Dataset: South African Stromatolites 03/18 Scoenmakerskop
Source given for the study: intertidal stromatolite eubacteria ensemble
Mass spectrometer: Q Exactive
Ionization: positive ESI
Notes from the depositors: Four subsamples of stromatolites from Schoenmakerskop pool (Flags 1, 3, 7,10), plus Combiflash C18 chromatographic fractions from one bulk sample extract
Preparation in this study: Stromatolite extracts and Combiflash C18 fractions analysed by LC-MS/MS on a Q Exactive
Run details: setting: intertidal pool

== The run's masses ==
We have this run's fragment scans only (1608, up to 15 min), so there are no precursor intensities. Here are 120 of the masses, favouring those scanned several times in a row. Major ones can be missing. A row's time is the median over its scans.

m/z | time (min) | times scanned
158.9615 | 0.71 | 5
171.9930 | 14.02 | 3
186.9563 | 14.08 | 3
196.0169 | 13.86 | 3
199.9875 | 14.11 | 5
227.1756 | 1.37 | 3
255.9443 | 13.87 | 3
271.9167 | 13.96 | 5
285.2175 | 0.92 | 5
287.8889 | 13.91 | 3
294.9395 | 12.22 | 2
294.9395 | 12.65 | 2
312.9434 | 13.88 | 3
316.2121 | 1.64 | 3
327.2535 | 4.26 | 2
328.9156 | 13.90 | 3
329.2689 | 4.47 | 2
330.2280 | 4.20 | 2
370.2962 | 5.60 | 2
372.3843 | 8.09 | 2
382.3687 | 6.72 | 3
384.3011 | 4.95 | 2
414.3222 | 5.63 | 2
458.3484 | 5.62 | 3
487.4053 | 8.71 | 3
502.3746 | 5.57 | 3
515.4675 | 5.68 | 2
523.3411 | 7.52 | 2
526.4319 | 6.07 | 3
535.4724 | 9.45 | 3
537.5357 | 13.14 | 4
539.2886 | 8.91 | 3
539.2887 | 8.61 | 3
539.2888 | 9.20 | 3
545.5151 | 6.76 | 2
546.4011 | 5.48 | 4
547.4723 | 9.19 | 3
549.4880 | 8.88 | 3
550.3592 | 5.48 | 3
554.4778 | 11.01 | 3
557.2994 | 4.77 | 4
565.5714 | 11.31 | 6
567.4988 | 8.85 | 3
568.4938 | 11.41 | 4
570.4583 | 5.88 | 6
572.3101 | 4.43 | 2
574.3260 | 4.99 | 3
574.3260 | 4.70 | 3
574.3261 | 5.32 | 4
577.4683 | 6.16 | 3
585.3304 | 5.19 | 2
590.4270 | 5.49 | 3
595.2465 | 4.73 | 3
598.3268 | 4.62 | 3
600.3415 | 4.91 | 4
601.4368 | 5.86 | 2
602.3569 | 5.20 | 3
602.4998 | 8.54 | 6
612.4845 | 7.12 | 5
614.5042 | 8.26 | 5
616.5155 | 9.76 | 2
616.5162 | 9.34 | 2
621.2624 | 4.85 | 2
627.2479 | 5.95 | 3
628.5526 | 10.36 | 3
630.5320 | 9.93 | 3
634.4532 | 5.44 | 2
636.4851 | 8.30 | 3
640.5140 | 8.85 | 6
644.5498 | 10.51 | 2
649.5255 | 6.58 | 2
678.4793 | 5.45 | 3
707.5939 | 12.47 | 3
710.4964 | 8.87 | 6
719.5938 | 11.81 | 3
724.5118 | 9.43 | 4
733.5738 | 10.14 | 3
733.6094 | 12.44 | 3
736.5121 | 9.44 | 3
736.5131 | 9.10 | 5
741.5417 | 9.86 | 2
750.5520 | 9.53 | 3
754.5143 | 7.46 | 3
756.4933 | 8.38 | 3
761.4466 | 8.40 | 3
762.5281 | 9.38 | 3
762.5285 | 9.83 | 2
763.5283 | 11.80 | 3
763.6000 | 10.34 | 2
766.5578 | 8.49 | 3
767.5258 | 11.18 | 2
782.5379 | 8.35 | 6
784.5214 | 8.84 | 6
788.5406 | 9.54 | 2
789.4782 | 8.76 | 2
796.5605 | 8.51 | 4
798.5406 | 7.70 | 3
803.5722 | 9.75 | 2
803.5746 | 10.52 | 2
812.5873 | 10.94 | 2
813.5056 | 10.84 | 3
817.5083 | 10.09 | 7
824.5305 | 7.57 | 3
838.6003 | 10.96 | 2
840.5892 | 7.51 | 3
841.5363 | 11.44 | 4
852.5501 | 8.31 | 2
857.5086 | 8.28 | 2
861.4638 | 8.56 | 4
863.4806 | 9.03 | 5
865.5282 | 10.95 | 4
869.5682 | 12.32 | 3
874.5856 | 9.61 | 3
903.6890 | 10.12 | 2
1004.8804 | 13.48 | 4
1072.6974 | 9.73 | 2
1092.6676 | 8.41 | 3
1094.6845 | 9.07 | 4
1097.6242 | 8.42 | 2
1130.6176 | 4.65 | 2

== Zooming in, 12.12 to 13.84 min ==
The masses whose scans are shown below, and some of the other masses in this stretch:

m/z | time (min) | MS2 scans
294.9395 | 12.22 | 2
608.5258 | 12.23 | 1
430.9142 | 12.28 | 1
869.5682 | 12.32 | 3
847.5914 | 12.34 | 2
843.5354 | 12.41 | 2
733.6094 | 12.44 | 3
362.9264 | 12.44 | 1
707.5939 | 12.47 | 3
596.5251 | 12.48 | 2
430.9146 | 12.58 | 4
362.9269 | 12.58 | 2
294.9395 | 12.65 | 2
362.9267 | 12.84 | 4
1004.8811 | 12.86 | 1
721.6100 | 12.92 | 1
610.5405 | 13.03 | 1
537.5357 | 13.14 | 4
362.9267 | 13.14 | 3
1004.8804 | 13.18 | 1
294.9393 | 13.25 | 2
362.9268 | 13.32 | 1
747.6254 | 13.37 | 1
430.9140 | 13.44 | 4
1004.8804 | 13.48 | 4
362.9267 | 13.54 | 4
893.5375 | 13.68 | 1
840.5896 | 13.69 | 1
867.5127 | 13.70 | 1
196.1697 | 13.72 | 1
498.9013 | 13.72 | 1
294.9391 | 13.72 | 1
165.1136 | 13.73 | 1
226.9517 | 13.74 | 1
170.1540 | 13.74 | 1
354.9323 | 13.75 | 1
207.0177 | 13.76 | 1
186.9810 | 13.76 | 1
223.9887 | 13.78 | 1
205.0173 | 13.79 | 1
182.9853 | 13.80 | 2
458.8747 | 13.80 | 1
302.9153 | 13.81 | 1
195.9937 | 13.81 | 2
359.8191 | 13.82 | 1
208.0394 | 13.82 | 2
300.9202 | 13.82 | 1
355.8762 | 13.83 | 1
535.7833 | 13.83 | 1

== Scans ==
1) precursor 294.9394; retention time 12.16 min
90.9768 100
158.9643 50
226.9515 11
Likely salt cluster ion.

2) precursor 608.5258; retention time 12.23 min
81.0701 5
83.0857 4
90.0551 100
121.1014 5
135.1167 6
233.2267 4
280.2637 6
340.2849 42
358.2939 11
Ion C37H70NO5+, likely [M+H]+ of C37H69NO5; structure open. Likely class: Carboxylic acids and derivatives.
Structure candidates for C37H69NO5 [M+H]+, most likely first:
COC(=O)CNC(=O)CC(CCCCCCCCCCCC(C)C)OC(=O)CCC=CCCCCCCCCCC(C)C (in silico), p=19%
none of these, p=81%
Peak assignments:
340.2849: C20H38NO3+
280.2637: C18H34NO+
233.2267: C17H29+
135.1167: C10H15+
121.1014: C9H13+
90.0551: C3H8NO2+
83.0857: C6H11+
81.0701: C6H9+

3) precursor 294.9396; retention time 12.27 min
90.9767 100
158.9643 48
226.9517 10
Likely salt cluster ion.

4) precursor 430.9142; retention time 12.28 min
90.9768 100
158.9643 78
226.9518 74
Likely salt cluster ion.

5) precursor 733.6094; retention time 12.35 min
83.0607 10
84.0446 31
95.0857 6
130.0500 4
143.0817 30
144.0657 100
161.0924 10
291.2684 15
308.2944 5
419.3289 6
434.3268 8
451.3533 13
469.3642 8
Fragments with one fitting formula: 161.0924 C6H13N2O3+, 144.0657 C6H10NO3+, 143.0817 C6H11N2O2+, 95.0857 C7H11+, 84.0446 C4H6NO+, 83.0607 C4H7N2+. Possible markers: 84.0446 (glutamate or glutamine fragment). Formula candidates: C44H81N2O6+ 0.34. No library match.

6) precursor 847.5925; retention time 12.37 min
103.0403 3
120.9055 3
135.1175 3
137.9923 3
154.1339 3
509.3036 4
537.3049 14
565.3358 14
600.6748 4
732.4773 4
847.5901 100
Fragments with one fitting formula: 154.1339 C8H16N3+, 135.1175 C10H15+. No confident formula. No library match.

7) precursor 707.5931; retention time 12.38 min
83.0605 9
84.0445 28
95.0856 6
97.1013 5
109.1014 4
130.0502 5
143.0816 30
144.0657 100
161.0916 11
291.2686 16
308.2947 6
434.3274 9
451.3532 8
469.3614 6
Ion C42H79N2O6+, likely [M+H]+ of C42H78N2O6; structure open.
Peak assignments:
451.3532: C26H47N2O4+
434.3274: C26H44NO4+
308.2947: C20H38NO+
291.2686: C20H35O+
161.0916: C6H13N2O3+
144.0657: C6H10NO3+
143.0816: C6H11N2O2+
130.0502: C5H8NO3+
109.1014: C8H13+
97.1013: C7H13+
95.0856: C7H11+
84.0445: C4H6NO+
83.0605: C4H7N2+

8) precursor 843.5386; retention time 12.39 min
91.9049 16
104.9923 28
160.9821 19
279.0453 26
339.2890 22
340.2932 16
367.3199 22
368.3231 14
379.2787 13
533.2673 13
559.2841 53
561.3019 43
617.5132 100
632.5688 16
No confident formula. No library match.

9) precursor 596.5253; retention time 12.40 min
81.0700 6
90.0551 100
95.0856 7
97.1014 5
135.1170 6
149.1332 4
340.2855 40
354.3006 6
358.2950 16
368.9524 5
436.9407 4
Ion C36H70NO5+, likely [M+H]+ of C36H69NO5; structure open. Likely class: Carboxylic acids and derivatives.
Structure candidates for C36H69NO5 [M+H]+, most likely first:
COC(=O)CNC(=O)CC(CCCCCCCCCCCC(C)C)OC(=O)CCCCCCCCCCCCC(C)C (in silico), p=20%
none of these, p=80%
Peak assignments:
358.2950: C20H40NO4+
354.3006: C21H40NO3+
340.2855: C20H38NO3+
149.1332: C11H17+
135.1170: C10H15+
97.1014: C7H13+
95.0856: C7H11+
90.0551: C3H8NO2+
81.0700: C6H9+

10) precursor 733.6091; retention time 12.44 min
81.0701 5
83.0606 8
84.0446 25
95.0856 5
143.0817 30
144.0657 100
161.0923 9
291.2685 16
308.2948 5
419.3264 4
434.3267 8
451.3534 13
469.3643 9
Fragments with one fitting formula: 161.0923 C6H13N2O3+, 144.0657 C6H10NO3+, 143.0817 C6H11N2O2+, 95.0856 C7H11+, 84.0446 C4H6NO+, 83.0606 C4H7N2+. Possible markers: 84.0446 (glutamate or glutamine fragment). Formula candidates: C44H81N2O6+ 0.34. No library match.

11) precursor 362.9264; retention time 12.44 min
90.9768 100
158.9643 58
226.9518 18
Likely salt cluster ion.

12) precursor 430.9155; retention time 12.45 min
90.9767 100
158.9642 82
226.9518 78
Likely salt cluster ion.

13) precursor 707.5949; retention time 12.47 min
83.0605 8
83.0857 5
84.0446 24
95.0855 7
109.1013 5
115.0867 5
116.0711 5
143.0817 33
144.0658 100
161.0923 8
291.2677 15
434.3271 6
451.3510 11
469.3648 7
Ion C42H79N2O6+, likely [M+H]+ of C42H78N2O6; structure open.
Peak assignments:
469.3648: C26H49N2O5+
434.3271: C26H44NO4+
291.2677: C20H35O+
161.0923: C6H13N2O3+
144.0658: C6H10NO3+
143.0817: C6H11N2O2+
116.0711: C5H10NO2+
115.0867: C5H11N2O+
109.1013: C8H13+
95.0855: C7H11+
84.0446: C4H6NO+
83.0857: C6H11+
83.0605: C4H7N2+

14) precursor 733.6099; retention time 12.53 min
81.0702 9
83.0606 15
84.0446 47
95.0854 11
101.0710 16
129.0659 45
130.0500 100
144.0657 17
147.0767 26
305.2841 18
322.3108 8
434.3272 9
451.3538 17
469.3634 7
Ion formula probably C44H81N2O6+.
Peak assignments:
469.3634: C26H49N2O5+
451.3538: C26H47N2O4+
434.3272: C26H44NO4+
322.3108: C21H40NO+
305.2841: C21H37O+
147.0767: C5H11N2O3+
144.0657: C6H10NO3+
130.0500: C5H8NO3+
129.0659: C5H9N2O2+
101.0710: C4H9N2O+
95.0854: C7H11+
84.0446: C4H6NO+
83.0606: C4H7N2+
81.0702: C6H9+

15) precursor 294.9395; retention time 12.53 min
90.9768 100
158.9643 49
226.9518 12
Likely salt cluster ion.

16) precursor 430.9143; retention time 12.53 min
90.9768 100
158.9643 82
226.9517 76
Likely salt cluster ion.

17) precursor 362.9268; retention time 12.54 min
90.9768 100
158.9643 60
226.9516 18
Likely salt cluster ion.

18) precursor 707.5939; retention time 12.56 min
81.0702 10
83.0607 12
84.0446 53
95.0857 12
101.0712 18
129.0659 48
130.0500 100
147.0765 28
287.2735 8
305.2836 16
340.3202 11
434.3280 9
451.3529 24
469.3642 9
Ion formula probably C42H79N2O6+.
Peak assignments:
469.3642: C26H49N2O5+
451.3529: C26H47N2O4+
434.3280: C26H44NO4+
340.3202: C21H42NO2+
305.2836: C21H37O+
287.2735: C21H35+
147.0765: C5H11N2O3+
130.0500: C5H8NO3+
129.0659: C5H9N2O2+
101.0712: C4H9N2O+
95.0857: C7H11+
84.0446: C4H6NO+
83.0607: C4H7N2+
81.0702: C6H9+

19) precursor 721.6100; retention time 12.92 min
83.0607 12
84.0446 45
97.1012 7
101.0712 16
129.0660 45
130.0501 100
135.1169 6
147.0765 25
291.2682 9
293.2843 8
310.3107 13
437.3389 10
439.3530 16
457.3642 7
Ion formula probably C43H81N2O6+.
Peak assignments:
457.3642: C25H49N2O5+
439.3530: C25H47N2O4+
437.3389: C25H45N2O4+
310.3107: C20H40NO+
293.2843: C20H37O+
291.2682: C20H35O+
147.0765: C5H11N2O3+
135.1169: C10H15+
130.0501: C5H8NO3+
129.0660: C5H9N2O2+
101.0712: C4H9N2O+
97.1012: C7H13+
84.0446: C4H6NO+
83.0607: C4H7N2+

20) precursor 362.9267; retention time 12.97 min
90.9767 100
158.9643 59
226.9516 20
Likely salt cluster ion.

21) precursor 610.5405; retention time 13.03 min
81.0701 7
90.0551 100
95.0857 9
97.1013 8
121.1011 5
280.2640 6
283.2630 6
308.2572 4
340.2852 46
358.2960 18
Ion C37H72NO5+, likely [M+H]+ of C37H71NO5; structure open. Likely class: Carboxylic acids and derivatives.
Structure candidates for C37H71NO5 [M+H]+, most likely first:
COC(=O)CNC(=O)CC(CCCCCCCCCCCC(C)C)OC(=O)CCCCCCCCCCCCCC(C)C (in silico), p=20%
none of these, p=80%
Peak assignments:
358.2960: C20H40NO4+
340.2852: C20H38NO3+
283.2630: C18H35O2+
280.2640: C18H34NO+
121.1011: C9H13+
97.1013: C7H13+
95.0857: C7H11+
90.0551: C3H8NO2+
81.0701: C6H9+

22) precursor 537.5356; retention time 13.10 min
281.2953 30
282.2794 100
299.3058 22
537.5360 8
[M+H]+ of C34H68N2O2; probably N-[2-(hexadecanoylamino)ethyl]hexadecanamide, CCCCCCCCCCCCCCCC(=O)NCCNC(=O)CCCCCCCCCCCCCCC or a near isomer. Likely class: Fatty Acyls.
Peak assignments:
537.5360: precursor
299.3058: C18H39N2O+
282.2794: C18H36NO+
281.2953: C18H37N2+

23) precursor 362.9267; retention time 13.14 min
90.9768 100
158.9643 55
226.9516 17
Likely salt cluster ion.

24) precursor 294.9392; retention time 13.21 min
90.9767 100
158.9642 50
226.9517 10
Likely salt cluster ion.

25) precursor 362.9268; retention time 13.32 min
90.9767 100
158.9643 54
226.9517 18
Likely salt cluster ion.

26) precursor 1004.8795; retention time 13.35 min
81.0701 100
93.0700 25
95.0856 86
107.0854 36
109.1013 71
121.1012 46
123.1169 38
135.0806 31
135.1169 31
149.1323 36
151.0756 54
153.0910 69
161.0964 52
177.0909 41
Fragments with one fitting formula: 149.1323 C11H17+, 135.1169 C10H15+, 135.0806 C9H11O+, 123.1169 C9H15+, 121.1012 C9H13+, 109.1013 C8H13+, 107.0854 C8H11+, 95.0856 C7H11+, 93.0700 C7H9+, 81.0701 C6H9+. No confident formula. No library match.

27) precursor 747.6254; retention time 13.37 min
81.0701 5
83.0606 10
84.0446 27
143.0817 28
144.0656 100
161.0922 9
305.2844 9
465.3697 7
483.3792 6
Fragments with one fitting formula: 161.0922 C6H13N2O3+, 144.0656 C6H10NO3+, 143.0817 C6H11N2O2+, 84.0446 C4H6NO+, 83.0606 C4H7N2+. Possible markers: 84.0446 (glutamate or glutamine fragment). Formula candidates: C45H83N2O6+ 0.39. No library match.

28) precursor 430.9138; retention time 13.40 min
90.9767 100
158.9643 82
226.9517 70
Likely salt cluster ion.

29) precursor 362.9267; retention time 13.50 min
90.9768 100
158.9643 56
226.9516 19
Likely salt cluster ion.

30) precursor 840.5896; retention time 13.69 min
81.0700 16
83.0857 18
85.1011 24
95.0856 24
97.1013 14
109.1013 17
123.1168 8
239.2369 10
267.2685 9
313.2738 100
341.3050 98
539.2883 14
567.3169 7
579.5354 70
Fragments are those of a sulfoquinovosyldiacylglycerol. Mass fits SQDG 16:0_18:0, C43H82O12S, as [M+NH4]+.
Peak assignments:
579.5354: C37H71O4+
539.2883: C25H47O10S+
341.3050: C21H41O3+
313.2738: C19H37O3+
267.2685: C18H35O+
239.2369: C16H31O+
123.1168: C9H15+
109.1013: C8H13+
97.1013: C7H13+
95.0856: C7H11+
85.1011: C6H13+
83.0857: C6H11+
81.0700: C6H9+

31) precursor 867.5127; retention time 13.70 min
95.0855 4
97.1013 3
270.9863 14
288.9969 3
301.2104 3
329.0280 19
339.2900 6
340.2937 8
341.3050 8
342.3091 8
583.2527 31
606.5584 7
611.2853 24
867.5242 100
Fragments with one fitting formula: 97.1013 C7H13+, 95.0855 C7H11+. No confident formula. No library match.

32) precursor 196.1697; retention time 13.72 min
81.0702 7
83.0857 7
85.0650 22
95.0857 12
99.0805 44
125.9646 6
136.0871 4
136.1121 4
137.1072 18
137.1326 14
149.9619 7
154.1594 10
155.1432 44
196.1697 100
Ion formula C12H22NO+; adduct and structure open.
Peak assignments:
196.1697: precursor
155.1432: C10H19O+ (C2H3N lost)
154.1594: C10H20N+ (C2H2O lost)
137.1326: C10H17+ (C2H5NO lost)
136.1121: C9H14N+ (C3H8O lost)
99.0805: C6H11O+ (C6H11N lost)
95.0857: C7H11+
85.0650: C5H9O+
83.0857: C6H11+
81.0702: C6H9+

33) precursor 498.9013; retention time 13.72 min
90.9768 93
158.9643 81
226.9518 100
Likely salt cluster ion.

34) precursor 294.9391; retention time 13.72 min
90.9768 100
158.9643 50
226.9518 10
Likely salt cluster ion.

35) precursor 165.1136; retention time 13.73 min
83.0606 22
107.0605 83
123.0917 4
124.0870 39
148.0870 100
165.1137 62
Ion formula C8H13N4+; adduct and structure open.
Peak assignments:
165.1137: precursor
148.0870: C8H10N3+ (NH3 lost)
124.0870: C6H10N3+ (C2H3N lost)
123.0917: C7H11N2+ (CH2N2 lost)
107.0605: C6H7N2+ (C2H6N2 lost)
83.0606: C4H7N2+ (C4H6N2 lost)

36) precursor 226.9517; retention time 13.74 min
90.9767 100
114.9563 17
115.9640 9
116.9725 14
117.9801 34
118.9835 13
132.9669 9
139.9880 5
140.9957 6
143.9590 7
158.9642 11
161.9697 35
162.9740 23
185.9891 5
Likely salt cluster ion.

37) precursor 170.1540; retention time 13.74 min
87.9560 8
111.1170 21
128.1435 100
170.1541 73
Ion C10H20NO+, likely [M+H]+ of C10H19NO; structure open.
Peak assignments:
170.1541: precursor
128.1435: C8H18N+ (C2H2O lost)
111.1170: C8H15+ (C2H5NO lost)

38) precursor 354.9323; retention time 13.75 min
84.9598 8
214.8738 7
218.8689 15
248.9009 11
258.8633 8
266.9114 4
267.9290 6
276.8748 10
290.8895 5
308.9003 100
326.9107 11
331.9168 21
Likely inorganic or metal-containing ion.

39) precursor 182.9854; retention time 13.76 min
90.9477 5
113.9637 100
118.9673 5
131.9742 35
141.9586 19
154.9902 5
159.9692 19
Likely inorganic or metal-containing ion.

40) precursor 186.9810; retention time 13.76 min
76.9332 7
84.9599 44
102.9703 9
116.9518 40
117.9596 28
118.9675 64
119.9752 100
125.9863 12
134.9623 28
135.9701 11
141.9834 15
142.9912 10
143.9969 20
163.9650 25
Likely inorganic or metal-containing ion.

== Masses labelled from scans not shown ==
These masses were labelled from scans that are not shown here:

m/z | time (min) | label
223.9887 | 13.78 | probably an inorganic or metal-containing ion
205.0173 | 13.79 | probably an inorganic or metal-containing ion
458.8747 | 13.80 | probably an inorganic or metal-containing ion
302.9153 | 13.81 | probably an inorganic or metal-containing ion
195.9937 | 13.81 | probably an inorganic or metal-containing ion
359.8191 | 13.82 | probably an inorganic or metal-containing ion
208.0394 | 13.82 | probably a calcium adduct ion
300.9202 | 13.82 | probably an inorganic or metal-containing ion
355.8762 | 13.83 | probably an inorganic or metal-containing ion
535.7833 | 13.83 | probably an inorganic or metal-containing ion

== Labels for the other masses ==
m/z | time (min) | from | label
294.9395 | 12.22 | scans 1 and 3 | probably a salt cluster ion
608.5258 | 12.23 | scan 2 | probably C37H69NO5 [M+H]+
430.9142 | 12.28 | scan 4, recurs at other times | probably a salt cluster ion (perhaps background, or a peak's tail)
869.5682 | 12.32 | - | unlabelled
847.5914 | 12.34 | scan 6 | unlabelled
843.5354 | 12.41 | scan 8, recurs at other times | unlabelled (perhaps background, or a peak's tail)
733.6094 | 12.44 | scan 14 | tentatively C44H81N2O6+
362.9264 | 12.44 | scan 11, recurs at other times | probably a salt cluster ion (perhaps background, or a peak's tail)
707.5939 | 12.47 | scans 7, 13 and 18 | probably C42H78N2O6 [M+H]+
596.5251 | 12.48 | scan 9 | probably C36H69NO5 [M+H]+
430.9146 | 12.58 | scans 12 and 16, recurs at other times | probably a salt cluster ion (perhaps background, or a peak's tail)
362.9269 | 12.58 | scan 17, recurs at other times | probably a salt cluster ion (perhaps background, or a peak's tail)
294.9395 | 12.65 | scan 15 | probably a salt cluster ion
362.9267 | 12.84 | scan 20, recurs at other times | probably a salt cluster ion (perhaps background, or a peak's tail)
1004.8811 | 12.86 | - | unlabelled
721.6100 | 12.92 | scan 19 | tentatively C43H81N2O6+
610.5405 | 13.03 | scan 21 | probably C37H71NO5 [M+H]+
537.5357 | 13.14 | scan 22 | likely N-[2-(hexadecanoylamino)ethyl]hexadecanamide or an isomer, C34H68N2O2 [M+H]+, usually a lab contaminant
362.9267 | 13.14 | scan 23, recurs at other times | probably a salt cluster ion (perhaps background, or a peak's tail)
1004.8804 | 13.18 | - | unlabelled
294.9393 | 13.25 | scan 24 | probably a salt cluster ion
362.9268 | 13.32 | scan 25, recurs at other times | probably a salt cluster ion (perhaps background, or a peak's tail)
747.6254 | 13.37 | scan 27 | unlabelled
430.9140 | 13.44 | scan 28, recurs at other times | probably a salt cluster ion (perhaps background, or a peak's tail)
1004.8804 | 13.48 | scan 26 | unlabelled
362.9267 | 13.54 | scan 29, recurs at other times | probably a salt cluster ion (perhaps background, or a peak's tail)
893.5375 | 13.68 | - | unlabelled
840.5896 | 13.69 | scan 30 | SQDG 16:0_18:0, C43H82O12S [M+NH4]+
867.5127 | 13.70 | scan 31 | unlabelled
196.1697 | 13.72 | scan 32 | C12H22NO+
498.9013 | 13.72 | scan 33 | probably a salt cluster ion
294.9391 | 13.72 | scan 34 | probably a salt cluster ion
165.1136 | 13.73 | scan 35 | C8H13N4+
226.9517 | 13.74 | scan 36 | probably a salt cluster ion
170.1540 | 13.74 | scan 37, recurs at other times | probably C10H19NO [M+H]+ (perhaps background, or a peak's tail)
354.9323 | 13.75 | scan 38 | probably an inorganic or metal-containing ion
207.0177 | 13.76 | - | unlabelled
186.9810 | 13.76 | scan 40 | probably an inorganic or metal-containing ion
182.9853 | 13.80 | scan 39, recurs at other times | probably an inorganic or metal-containing ion (perhaps background, or a peak's tail)